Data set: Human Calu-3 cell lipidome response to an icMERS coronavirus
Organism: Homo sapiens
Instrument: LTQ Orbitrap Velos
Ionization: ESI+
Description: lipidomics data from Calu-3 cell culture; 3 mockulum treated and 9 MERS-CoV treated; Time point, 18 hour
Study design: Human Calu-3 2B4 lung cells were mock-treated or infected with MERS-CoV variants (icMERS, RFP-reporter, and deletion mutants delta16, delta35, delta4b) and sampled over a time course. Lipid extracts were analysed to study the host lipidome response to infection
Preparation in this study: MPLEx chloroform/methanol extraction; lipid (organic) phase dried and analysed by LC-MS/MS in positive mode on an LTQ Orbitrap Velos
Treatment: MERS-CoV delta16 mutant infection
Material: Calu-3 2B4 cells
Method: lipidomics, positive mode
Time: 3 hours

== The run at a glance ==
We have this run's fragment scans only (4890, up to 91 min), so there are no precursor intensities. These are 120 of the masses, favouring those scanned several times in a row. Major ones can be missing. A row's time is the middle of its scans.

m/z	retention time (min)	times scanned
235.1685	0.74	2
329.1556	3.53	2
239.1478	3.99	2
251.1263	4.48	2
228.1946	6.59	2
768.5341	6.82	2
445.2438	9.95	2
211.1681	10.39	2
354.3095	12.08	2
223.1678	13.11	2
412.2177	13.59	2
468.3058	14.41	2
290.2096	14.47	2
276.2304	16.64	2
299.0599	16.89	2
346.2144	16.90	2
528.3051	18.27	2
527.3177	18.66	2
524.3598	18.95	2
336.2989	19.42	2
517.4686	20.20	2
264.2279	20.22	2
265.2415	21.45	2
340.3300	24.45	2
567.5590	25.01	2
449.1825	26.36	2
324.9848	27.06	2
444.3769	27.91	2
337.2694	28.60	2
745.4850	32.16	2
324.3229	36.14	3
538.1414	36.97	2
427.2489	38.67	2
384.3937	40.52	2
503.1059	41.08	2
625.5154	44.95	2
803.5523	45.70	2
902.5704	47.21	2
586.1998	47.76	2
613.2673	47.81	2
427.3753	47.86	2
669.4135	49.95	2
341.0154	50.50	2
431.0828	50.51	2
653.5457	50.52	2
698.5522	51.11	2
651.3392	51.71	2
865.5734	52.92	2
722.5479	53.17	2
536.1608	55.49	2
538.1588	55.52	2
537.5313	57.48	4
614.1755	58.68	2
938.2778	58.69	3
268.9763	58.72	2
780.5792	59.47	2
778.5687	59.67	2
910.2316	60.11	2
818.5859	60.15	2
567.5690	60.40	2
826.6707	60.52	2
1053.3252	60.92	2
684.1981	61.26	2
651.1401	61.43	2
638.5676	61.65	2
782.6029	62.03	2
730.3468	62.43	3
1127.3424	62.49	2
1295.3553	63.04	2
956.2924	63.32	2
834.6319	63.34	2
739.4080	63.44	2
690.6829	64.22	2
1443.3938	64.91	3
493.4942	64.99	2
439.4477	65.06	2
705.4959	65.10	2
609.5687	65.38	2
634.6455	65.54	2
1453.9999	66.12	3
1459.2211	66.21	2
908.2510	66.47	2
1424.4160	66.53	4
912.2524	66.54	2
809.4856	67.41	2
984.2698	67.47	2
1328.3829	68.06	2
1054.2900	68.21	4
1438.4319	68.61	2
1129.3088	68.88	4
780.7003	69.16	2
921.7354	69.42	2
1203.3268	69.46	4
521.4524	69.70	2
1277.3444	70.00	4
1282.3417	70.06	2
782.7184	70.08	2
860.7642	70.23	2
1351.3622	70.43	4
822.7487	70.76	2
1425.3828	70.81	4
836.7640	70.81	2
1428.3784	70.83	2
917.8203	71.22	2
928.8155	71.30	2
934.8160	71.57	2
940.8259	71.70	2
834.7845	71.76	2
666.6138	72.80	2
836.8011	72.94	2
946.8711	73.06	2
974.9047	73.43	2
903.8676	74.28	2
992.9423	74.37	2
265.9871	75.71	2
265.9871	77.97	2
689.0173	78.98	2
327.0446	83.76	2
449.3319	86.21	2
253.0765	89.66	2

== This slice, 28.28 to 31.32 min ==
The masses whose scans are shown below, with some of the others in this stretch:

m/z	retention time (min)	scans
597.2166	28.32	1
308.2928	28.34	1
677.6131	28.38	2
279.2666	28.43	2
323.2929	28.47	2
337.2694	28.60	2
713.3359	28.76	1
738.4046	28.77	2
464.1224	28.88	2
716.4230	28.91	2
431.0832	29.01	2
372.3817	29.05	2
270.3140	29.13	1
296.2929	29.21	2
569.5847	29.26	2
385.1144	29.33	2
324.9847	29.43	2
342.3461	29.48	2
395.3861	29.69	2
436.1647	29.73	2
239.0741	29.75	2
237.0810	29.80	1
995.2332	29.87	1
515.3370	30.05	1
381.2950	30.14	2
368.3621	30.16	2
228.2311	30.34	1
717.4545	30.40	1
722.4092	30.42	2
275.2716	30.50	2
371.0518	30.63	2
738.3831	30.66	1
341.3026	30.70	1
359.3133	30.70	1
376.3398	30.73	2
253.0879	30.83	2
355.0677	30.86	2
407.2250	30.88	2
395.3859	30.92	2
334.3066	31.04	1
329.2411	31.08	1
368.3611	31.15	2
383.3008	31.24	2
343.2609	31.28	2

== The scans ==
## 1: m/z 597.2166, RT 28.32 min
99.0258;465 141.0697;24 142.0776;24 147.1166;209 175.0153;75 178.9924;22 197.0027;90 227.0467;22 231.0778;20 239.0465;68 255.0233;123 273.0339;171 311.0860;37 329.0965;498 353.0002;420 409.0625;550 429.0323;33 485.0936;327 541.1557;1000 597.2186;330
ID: Losses from the precursor: C4H8 to 541.1557. Fragments with one fitting formula: 147.1166 C11H15+. Formula: undetermined. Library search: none.

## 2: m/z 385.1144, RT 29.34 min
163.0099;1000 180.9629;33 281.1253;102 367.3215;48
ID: Ranked ion formulas (unconfirmed): C15H21N4O6S+ 0.09. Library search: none.

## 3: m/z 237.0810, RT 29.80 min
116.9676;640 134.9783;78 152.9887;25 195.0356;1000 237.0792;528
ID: Likely inorganic or metal-containing ion.

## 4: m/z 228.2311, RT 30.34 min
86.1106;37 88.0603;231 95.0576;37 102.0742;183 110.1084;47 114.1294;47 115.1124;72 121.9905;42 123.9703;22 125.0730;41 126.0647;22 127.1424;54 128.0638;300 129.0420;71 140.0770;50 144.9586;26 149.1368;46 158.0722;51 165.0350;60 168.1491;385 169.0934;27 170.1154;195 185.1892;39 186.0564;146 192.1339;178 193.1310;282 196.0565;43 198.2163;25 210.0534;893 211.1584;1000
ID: Ion formula probably C14H30NO+. A better scan would help confirm this. Some main peaks are unassigned, so the spectrum may be mixed.

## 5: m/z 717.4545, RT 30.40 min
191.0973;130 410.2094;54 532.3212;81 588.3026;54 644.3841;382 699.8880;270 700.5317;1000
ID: Ion formula probably C42H61N4O6+. A better scan would help confirm this. Some main peaks are unassigned, so the spectrum may be mixed.

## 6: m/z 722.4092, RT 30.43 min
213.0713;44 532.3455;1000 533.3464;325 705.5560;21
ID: [M+Na]+ of C42H57N3O6; best candidate, uncertain: Antioxidant TH-1790, Cc1cc(C(C)(C)C)c(O)c(C)c1Cn1c(=O)n(Cc2c(C)cc(C(C)(C)C)c(O)c2C)c(=O)n(Cc2c(C)cc(C(C)(C)C)c(O)c2C)c1=O. Likely class: Benzene and substituted derivatives. A better scan would help confirm this.
Possible structures for C42H57N3O6 [M+Na]+ (probability):
- 53% Antioxidant TH-1790, Cc1cc(C(C)(C)C)c(O)c(C)c1Cn1c(=O)n(Cc2c(C)cc(C(C)(C)C)c(O)c2C)c(=O)n(Cc2c(C)cc(C(C)(C)C)c(O)c2C)c1=O
- 3% CCc1cc(Cn2c(=O)n(Cc3cc(CC)c(O)c(C(C)(C)C)c3)c(=O)n(Cc3cc(CC)c(O)c(C(C)(C)C)c3)c2=O)cc(C(C)(C)C)c1O
- 3% CC(C)c1cc(Cn2c(=O)n(Cc3cc(C(C)C)c(O)c(C(C)C)c3)c(=O)n(Cc3cc(C(C)C)c(O)c(C(C)C)c3)c2=O)cc(C(C)C)c1O
- 41% none of these

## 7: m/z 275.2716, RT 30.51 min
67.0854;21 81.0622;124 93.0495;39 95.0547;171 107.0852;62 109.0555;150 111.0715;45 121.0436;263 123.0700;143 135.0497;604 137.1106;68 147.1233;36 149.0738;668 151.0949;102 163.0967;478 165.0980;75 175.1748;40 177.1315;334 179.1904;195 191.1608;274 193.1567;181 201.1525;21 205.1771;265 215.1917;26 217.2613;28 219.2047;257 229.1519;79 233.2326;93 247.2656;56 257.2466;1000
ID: Composition C20H35+; not identified further. A better scan would help confirm this. Some main peaks are unassigned, so the spectrum may be mixed.

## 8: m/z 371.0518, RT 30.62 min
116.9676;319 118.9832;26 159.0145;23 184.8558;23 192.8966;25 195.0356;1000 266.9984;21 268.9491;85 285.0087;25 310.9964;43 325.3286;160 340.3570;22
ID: Likely metal adduct ion.

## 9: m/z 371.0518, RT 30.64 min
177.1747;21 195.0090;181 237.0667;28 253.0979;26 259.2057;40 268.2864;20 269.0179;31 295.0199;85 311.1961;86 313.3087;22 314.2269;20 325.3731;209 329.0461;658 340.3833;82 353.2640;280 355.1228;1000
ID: Likely metal adduct ion. A better scan would help confirm this.

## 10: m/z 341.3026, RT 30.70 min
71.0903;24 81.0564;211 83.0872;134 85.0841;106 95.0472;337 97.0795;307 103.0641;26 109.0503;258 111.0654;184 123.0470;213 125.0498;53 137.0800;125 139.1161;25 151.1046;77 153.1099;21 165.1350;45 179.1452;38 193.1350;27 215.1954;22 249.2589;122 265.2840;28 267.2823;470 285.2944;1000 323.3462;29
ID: Ion formula probably C21H41O3+. A better scan would help confirm this. Some main peaks are unassigned, so the spectrum may be mixed.

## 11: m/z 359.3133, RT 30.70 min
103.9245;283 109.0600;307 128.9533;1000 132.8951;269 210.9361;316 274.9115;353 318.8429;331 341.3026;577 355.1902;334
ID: Ion formula probably C21H43O4+.

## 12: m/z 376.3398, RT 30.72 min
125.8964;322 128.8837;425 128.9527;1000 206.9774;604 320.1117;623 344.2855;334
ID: Ion formula probably C21H46NO4+. A better scan would help confirm this.

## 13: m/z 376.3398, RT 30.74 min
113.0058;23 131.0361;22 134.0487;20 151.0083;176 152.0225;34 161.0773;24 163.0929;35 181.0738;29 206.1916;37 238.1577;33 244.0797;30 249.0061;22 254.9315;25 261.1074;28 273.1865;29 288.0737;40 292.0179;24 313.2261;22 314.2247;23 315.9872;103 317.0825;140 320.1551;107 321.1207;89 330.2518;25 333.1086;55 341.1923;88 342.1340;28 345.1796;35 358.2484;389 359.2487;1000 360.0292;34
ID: Ion formula probably C21H46NO4+. A better scan would help confirm this. Some main peaks are unassigned, so the spectrum may be mixed.

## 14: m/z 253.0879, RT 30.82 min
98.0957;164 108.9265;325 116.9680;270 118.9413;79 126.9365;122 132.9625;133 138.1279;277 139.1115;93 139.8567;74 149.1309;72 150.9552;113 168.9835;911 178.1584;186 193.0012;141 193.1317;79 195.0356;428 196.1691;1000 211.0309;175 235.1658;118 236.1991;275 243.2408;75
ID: Fragments with one fitting formula: 139.1115 C9H15O+. Formula: undetermined. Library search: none.

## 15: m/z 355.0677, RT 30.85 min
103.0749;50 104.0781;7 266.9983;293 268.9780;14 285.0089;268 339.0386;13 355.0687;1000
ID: Likely siloxane background ion.

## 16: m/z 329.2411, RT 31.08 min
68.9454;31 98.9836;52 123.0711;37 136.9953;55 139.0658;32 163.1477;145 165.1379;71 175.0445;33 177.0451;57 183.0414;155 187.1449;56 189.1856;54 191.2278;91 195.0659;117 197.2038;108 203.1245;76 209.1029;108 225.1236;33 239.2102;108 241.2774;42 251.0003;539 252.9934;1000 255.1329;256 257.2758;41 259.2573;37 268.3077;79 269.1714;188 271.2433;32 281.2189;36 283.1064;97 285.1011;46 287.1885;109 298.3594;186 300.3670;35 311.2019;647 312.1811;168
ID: Fragments with one fitting formula: 165.1379 C10H17N2+, 163.1477 C12H19+. Formula: undetermined. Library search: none.

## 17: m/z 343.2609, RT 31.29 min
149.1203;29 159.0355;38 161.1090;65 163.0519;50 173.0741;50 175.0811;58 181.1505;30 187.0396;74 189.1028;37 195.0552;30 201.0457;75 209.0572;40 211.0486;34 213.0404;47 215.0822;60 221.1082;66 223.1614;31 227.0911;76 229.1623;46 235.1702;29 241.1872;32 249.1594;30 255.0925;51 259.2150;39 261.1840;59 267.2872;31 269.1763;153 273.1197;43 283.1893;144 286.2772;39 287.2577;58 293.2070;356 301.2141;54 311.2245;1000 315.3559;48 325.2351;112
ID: Composition C23H35O2+; not identified further. A better scan would help confirm this. Some main peaks are unassigned, so the spectrum may be mixed.

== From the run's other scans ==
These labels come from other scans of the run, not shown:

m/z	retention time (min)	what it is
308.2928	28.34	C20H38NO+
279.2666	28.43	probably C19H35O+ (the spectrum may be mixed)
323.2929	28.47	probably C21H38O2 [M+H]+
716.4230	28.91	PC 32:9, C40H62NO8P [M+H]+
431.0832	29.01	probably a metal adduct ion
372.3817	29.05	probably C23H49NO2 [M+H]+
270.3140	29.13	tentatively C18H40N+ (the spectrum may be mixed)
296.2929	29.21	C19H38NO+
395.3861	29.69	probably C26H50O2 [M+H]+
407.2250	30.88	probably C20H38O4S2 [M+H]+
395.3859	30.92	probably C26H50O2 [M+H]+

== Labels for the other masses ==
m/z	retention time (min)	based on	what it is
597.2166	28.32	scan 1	unlabelled
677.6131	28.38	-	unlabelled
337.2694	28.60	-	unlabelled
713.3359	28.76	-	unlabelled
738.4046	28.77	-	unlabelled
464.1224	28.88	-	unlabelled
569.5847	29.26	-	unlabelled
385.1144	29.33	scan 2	unlabelled
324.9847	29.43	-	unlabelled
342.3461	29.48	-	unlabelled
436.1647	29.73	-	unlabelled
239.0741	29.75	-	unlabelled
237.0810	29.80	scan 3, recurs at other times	probably an inorganic or metal-containing ion (perhaps background, or a peak's tail)
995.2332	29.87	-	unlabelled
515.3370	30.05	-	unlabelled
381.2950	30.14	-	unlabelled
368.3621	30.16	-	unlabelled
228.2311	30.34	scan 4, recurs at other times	tentatively C14H30NO+ (the spectrum may be mixed) (perhaps background, or a peak's tail)
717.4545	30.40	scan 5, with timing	probably [M+NH4]+ of the molecule that gives 722.4092 (tentatively Antioxidant TH-1790), usually a lab contaminant
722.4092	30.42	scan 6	tentatively Antioxidant TH-1790, C42H57N3O6 [M+Na]+, usually a lab contaminant
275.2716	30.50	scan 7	probably C20H35+ (the spectrum may be mixed)
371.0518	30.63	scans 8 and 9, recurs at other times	probably a metal adduct ion (perhaps background, or a peak's tail)
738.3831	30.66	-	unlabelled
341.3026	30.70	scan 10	tentatively C21H41O3+ (the spectrum may be mixed)
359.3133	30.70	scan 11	tentatively C21H43O4+
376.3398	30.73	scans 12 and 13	tentatively C21H46NO4+
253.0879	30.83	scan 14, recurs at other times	unlabelled (perhaps background, or a peak's tail)
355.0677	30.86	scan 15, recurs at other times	probably a siloxane background ion (perhaps background, or a peak's tail)
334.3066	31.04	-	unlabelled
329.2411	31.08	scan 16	unlabelled
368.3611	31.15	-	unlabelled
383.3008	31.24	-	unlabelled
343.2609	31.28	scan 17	probably C23H35O2+ (the spectrum may be mixed)

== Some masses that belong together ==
- At 30.42 min, 2 masses probably come from one molecule, tentatively Antioxidant TH-1790 (C42H57N3O6), usually a lab contaminant: 722.4092 [M+Na]+ and 717.4545 [M+NH4]+.